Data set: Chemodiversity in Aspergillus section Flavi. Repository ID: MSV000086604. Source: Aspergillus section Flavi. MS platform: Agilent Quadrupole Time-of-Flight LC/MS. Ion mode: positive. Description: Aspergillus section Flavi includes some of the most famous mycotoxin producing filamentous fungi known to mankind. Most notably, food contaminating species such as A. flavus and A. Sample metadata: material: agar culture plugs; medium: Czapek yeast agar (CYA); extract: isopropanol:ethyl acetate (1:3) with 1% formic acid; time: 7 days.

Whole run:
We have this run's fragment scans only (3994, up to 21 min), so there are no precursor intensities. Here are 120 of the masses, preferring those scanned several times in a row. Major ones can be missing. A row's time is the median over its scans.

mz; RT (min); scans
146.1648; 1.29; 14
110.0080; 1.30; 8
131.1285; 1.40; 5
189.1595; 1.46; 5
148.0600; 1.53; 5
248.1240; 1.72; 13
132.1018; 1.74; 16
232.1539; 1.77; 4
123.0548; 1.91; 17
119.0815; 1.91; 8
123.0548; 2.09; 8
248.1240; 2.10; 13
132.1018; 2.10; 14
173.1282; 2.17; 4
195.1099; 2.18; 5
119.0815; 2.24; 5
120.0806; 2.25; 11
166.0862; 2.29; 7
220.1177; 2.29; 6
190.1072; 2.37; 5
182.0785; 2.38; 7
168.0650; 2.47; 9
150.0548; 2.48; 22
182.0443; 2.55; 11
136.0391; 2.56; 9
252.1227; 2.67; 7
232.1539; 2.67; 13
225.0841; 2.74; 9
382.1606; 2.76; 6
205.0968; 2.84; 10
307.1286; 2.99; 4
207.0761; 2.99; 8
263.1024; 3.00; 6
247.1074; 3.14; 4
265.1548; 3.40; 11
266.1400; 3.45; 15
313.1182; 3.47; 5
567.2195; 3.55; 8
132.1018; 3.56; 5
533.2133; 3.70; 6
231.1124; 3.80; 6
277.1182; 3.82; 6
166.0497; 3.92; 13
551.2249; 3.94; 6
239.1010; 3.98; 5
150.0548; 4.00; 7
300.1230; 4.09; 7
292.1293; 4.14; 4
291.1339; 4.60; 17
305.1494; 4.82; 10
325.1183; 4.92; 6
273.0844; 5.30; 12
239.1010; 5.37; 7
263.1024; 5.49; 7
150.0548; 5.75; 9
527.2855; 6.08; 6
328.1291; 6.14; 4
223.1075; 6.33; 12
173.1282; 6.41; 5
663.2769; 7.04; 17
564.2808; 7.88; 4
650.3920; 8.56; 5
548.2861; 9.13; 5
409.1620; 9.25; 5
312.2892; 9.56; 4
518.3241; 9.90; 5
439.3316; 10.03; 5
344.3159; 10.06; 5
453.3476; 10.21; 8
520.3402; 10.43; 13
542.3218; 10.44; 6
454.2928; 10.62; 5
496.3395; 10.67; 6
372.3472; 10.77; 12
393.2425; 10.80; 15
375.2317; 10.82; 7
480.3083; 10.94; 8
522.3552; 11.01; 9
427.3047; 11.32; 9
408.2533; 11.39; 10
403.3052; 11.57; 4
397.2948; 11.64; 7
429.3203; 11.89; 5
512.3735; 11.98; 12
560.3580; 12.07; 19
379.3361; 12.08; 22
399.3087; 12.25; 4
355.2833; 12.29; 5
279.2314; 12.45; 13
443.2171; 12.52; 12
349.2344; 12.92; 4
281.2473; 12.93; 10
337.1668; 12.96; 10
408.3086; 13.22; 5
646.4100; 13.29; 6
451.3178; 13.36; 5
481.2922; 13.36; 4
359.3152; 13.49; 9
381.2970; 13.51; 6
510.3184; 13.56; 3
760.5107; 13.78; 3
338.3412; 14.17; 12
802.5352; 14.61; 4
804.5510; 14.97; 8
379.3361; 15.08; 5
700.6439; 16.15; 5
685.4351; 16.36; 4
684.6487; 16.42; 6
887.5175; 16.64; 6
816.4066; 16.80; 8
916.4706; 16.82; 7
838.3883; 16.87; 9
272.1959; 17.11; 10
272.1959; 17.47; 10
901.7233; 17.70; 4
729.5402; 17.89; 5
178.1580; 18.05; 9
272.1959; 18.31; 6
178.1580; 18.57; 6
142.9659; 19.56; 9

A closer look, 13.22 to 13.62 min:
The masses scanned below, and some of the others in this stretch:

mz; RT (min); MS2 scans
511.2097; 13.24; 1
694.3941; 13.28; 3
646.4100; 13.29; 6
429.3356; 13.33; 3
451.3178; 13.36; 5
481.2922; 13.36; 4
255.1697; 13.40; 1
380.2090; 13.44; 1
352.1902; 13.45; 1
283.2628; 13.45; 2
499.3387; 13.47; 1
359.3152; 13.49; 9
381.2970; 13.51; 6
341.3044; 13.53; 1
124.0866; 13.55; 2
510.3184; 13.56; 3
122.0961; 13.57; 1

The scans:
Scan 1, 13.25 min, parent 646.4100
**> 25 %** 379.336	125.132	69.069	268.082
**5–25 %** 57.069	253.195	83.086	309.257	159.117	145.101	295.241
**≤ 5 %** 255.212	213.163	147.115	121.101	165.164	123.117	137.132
By mass alone: 159.117 C12H15+, 145.101 C11H13+, 125.132 C9H17+, 83.086 C6H11+, 69.069 C5H9+, 57.069 C4H9+. Tentative formulas, best first: C40H56NO6+ 0.26. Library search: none.

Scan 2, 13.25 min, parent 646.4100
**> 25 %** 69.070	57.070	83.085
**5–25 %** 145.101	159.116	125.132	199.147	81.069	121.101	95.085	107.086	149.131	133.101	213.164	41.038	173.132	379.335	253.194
By mass alone: 173.132 C13H17+, 159.116 C12H15+, 149.131 C11H17+, 145.101 C11H13+, 133.101 C10H13+, 125.132 C9H17+, 121.101 C9H13+, 107.086 C8H11+, 95.085 C7H11+, 83.085 C6H11+, 81.069 C6H9+, 69.070 C5H9+, 57.070 C4H9+, 41.038 C3H5+. Tentative formulas, best first: C40H56NO6+ 0.22. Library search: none.

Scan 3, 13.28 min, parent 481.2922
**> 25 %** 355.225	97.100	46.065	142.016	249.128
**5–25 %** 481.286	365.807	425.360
C28H42NaO5+; most likely C28H42O5 as [M+Na]+. No structure assigned. A better scan would help confirm this.
Possible structures for C28H42O5 [M+Na]+ (probability): Chaxine B, CC(C)C(C)C=CC(C)C1CCC2C(=CC(=O)OC3(C)CCC(O)CC3=O)C(=O)CCC21C 0.26 | other 0.74
Annotated peaks: 481.286 C28H42NaO5+ (precursor) | 249.128 C18H17O+ | 97.100 C7H13+

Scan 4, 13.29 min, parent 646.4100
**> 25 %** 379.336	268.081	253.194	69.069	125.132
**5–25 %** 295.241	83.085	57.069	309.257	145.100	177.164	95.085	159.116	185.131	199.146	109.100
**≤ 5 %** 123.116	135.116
By mass alone: 159.116 C12H15+, 145.100 C11H13+, 125.132 C9H17+, 109.100 C8H13+, 95.085 C7H11+, 83.085 C6H11+, 69.069 C5H9+, 57.069 C4H9+. Tentative formulas, best first: C40H56NO6+ 0.22. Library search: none.

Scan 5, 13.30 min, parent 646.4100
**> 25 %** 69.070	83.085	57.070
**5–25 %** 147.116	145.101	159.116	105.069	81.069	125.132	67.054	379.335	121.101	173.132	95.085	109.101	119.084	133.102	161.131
By mass alone: 173.132 C13H17+, 161.131 C12H17+, 159.116 C12H15+, 147.116 C11H15+, 145.101 C11H13+, 133.102 C10H13+, 125.132 C9H17+, 121.101 C9H13+, 119.084 C9H11+, 109.101 C8H13+, 105.069 C8H9+, 95.085 C7H11+, 83.085 C6H11+, 81.069 C6H9+, 69.070 C5H9+, 67.054 C5H7+, 57.070 C4H9+. Tentative formulas, best first: C40H56NO6+ 0.27. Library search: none.

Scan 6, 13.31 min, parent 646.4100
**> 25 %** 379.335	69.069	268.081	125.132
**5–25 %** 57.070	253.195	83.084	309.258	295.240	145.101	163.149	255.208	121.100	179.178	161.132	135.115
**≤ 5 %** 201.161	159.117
By mass alone: 161.132 C12H17+, 145.101 C11H13+, 125.132 C9H17+, 121.100 C9H13+, 83.084 C6H11+, 69.069 C5H9+, 57.070 C4H9+. Tentative formulas, best first: C40H56NO6+ 0.39. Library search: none.

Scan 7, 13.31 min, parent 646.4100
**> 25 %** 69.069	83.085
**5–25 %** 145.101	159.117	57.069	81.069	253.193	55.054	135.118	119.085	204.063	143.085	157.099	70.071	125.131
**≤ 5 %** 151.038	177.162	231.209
By mass alone: 159.117 C12H15+, 145.101 C11H13+, 143.085 C11H11+, 125.131 C9H17+, 119.085 C9H11+, 83.085 C6H11+, 81.069 C6H9+, 69.069 C5H9+, 57.069 C4H9+, 55.054 C4H7+. Formula: undetermined. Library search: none.

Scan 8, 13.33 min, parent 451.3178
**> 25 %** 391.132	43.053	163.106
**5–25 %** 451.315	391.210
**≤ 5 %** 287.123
Ion formula C28H44NaO3+; adduct and structure open. Another ion of the same compound would help confirm this. Some main peaks are unassigned, so the spectrum may be mixed.

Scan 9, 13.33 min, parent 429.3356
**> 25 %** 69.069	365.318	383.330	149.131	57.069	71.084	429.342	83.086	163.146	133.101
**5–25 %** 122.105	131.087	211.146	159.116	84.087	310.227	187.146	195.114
Ion formula C28H45O3+; adduct and structure open.

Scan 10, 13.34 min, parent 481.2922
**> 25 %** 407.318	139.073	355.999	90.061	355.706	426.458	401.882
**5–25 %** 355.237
Tentative composition C28H42NaO5+. A better scan would help confirm this. Some main peaks are unassigned, so the spectrum may be mixed.

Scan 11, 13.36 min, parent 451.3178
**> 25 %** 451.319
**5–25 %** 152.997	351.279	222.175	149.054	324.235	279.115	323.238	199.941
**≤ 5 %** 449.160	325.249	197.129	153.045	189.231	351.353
Ion formula C28H44NaO3+; adduct and structure open. Another ion of the same compound would help confirm this.

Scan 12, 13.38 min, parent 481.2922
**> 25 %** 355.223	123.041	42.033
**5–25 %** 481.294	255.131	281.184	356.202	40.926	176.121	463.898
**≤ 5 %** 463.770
C28H42NaO5+; most likely C28H42O5 as [M+Na]+. No structure assigned. A better scan would help confirm this.
Possible structures for C28H42O5 [M+Na]+ (probability): Chaxine B, CC(C)C(C)C=CC(C)C1CCC2C(=CC(=O)OC3(C)CCC(O)CC3=O)C(=O)CCC21C 0.29 | other 0.71
Annotated peaks: 481.294 C28H42NaO5+ (precursor) | 355.223 C21H32NaO3+ | 123.041 C5H8NaO2+

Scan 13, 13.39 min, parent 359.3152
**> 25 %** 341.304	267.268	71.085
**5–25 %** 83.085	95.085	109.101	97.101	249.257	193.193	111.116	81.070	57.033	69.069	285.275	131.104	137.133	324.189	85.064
[M+H]+ of C21H42O4. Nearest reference: MG 18:0; the fit is partial. The spectrum gives chain length, not branching or attachment site.
Annotated peaks: 341.304 C21H41O3+ | 267.268 C18H35O+ | 249.257 C18H33+ | 137.133 C10H17+ | 111.116 C8H15+ | 109.101 C8H13+ | 97.101 C7H13+ | 95.085 C7H11+ | 85.064 C5H9O+ | 83.085 C6H11+ | 81.070 C6H9+ | 71.085 C5H11+ | 69.069 C5H9+ | 57.033 C3H5O+

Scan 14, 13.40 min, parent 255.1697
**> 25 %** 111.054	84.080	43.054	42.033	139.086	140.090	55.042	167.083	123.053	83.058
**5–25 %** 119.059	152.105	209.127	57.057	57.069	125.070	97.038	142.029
C13H23N2O3+; most likely C13H22N2O3 as [M+H]+. No structure assigned.
Annotated peaks: 209.127 C11H17N2O2+ | 139.086 C7H11N2O+ | 125.070 C6H9N2O+ | 111.054 C5H7N2O+ | 84.080 C5H10N+ | 43.054 C3H7+ | 42.033 C2H4N+

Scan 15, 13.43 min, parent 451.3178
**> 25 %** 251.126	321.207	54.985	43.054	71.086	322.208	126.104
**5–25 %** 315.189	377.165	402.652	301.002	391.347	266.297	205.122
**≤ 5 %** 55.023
Tentative composition C28H44NaO3+. Another ion of the same compound would help confirm this. Some main peaks are unassigned, so the spectrum may be mixed.

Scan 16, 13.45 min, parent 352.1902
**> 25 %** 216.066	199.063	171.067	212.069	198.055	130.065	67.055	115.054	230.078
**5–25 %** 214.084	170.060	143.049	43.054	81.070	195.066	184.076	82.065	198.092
Tentative composition C22H26NO3+.
Annotated peaks: 212.069 C13H10NO2+ | 199.063 C12H9NO2+• | 198.055 C12H8NO2+ | 184.076 C12H10NO+ | 171.067 C11H9NO+• | 170.060 C11H8NO+ | 143.049 C10H7O+ | 130.065 C9H8N+ | 115.054 C9H7+ | 82.065 C5H8N+ | 81.070 C6H9+ | 67.055 C5H7+ | 43.054 C3H7+

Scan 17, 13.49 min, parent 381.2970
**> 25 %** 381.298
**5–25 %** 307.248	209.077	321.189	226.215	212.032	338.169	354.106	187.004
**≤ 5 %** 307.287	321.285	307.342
Elutes with scan 13, and the two masses fit one molecule, C21H42O4, as [M+H]+ there and [M+Na]+ here. The ion is then C21H42NaO4+.

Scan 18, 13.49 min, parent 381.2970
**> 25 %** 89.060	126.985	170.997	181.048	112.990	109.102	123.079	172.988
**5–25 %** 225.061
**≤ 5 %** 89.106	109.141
Comes out with scan 13, and together they fit one molecule, C21H42O4, as [M+H]+ there and [M+Na]+ here. So this ion is probably C21H42NaO4+.

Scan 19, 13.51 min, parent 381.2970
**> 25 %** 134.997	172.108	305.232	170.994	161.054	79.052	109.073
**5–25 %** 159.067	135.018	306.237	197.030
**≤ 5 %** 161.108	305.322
Appears at about the same time as scan 13, and the two masses fit one molecule, C21H42O4, as [M+H]+ there and [M+Na]+ here. That would make the ion C21H42NaO4+.

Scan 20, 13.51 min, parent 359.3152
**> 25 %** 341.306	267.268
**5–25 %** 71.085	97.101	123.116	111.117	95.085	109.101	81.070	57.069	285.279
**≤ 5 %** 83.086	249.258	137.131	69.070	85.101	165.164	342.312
C21H42O4, [M+H]+: MG 18:0 or an isomer (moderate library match).
Annotated peaks: 341.306 C21H41O3+ | 285.279 C18H37O2+ | 267.268 C18H35O+ | 249.258 C18H33+ | 165.164 C12H21+ | 137.131 C10H17+ | 123.116 C9H15+ | 111.117 C8H15+ | 109.101 C8H13+ | 97.101 C7H13+ | 95.085 C7H11+ | 85.101 C6H13+ | 83.086 C6H11+ | 81.070 C6H9+ | 71.085 C5H11+ | 69.070 C5H9+ | 57.069 C4H9+

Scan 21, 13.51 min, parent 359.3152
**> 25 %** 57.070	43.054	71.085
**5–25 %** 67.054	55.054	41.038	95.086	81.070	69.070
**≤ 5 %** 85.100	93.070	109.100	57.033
C21H43O4+; most likely C21H42O4 as [M+H]+. No structure assigned. Class: Glycerolipids.
Annotated peaks: 95.086 C7H11+ | 85.100 C6H13+ | 81.070 C6H9+ | 71.085 C5H11+ | 69.070 C5H9+ | 67.054 C5H7+ | 57.070 C4H9+ | 55.054 C4H7+ | 43.054 C3H7+ | 41.038 C3H5+

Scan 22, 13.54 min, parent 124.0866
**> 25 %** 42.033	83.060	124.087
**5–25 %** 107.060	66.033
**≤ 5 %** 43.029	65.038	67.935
Ion formula C6H10N3+; adduct and structure open.
Annotated peaks: 124.087 C6H10N3+ (precursor) | 107.060 C6H7N2+ | 83.060 C4H7N2+ | 66.033 C4H4N+ | 42.033 C2H4N+

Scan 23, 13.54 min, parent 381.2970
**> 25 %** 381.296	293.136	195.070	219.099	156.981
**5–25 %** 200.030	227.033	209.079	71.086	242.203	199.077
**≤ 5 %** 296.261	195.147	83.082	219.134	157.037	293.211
Appears at about the same time as scan 13, and the two masses fit one molecule, C21H42O4, as [M+H]+ there and [M+Na]+ here. That would make the ion C21H42NaO4+.

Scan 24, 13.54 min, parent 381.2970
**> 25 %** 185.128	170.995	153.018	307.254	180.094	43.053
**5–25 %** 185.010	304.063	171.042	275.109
Appears at about the same time as scan 13, and together they fit one molecule, C21H42O4, as [M+H]+ there and [M+Na]+ here. So this ion is probably C21H42NaO4+.

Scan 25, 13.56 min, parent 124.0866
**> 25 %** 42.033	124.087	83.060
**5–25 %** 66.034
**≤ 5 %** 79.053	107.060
Ion formula C6H10N3+; adduct and structure open.
Annotated peaks: 124.087 C6H10N3+ (precursor) | 83.060 C4H7N2+ | 66.034 C4H4N+ | 42.033 C2H4N+

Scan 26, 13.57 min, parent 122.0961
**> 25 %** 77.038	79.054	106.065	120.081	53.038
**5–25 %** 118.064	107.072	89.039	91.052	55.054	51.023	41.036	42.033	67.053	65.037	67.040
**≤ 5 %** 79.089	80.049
C8H12N+; most likely C8H11N as [M+H]+. No structure assigned. Class: Pyridines and derivatives.
Possible structures for C8H11N [M+H]+ (probability): 2,4,6-Trimethylpyridine, Cc1cc(C)nc(C)c1 0.28 | 2,3,6-trimethylpyridine, Cc1ccc(C)c(C)n1 0.06 | 2,3,5-Trimethylpyridine, Cc1cnc(C)c(C)c1 0.04 | other 0.62
Annotated peaks: 107.072 C7H9N+• | 106.065 C7H8N+ | 79.054 C6H7+ | 77.038 C6H5+ | 55.054 C4H7+ | 53.038 C4H5+ | 51.023 C4H3+ | 42.033 C2H4N+

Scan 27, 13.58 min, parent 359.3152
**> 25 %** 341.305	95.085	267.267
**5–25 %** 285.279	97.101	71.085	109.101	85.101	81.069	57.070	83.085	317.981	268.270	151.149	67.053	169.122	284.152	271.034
Tentative: MG 18:0 (C21H42O4, [M+H]+).
Annotated peaks: 341.305 C21H41O3+ | 285.279 C18H37O2+ | 267.267 C18H35O+ | 151.149 C11H19+ | 109.101 C8H13+ | 97.101 C7H13+ | 95.085 C7H11+ | 85.101 C6H13+ | 83.085 C6H11+ | 81.069 C6H9+ | 71.085 C5H11+ | 57.070 C4H9+

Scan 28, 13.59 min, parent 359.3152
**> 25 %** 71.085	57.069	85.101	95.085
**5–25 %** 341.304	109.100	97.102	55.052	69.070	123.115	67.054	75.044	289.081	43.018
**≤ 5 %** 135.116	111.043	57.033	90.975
Lipid MG 18:0 (C21H42O4, [M+H]+); chains and positions are not fixed.
Annotated peaks: 341.304 C21H41O3+ | 135.116 C10H15+ | 95.085 C7H11+ | 85.101 C6H13+ | 75.044 C3H7O2+ | 71.085 C5H11+ | 69.070 C5H9+ | 67.054 C5H7+ | 57.069 C4H9+ | 43.018 C2H3O+

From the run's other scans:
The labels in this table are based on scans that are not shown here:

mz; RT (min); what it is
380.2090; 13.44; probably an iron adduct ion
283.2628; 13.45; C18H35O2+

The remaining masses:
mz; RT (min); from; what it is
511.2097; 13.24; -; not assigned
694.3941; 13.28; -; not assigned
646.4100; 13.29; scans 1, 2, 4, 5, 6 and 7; not assigned
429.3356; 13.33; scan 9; probably C28H45O3+
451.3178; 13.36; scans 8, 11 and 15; probably C28H44NaO3+ (the spectrum may be mixed)
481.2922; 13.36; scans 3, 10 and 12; probably C28H42O5 [M+Na]+
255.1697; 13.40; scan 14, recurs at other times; probably C13H22N2O3 [M+H]+ (perhaps background, or a peak's tail)
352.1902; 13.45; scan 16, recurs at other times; tentatively C22H26NO3+ (perhaps background, or a peak's tail)
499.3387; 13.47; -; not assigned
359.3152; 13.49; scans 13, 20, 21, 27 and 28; MG 18:0, C21H42O4 [M+H]+
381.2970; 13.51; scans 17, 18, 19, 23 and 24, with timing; probably [M+Na]+ of the molecule that gives 359.3152 (MG 18:0)
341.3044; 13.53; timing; probably [M+H-H2O]+ of the molecule that gives 359.3152 (MG 18:0)
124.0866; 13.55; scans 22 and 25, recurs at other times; C6H10N3+ (perhaps background, or a peak's tail)
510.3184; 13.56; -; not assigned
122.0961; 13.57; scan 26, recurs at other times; probably C8H11N [M+H]+ (perhaps background, or a peak's tail)

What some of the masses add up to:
- At 13.49 min, 3 masses probably come from one molecule, MG 18:0 (C21H42O4): 359.3152 [M+H]+, 381.2970 [M+Na]+ and 341.3044 [M+H-H2O]+.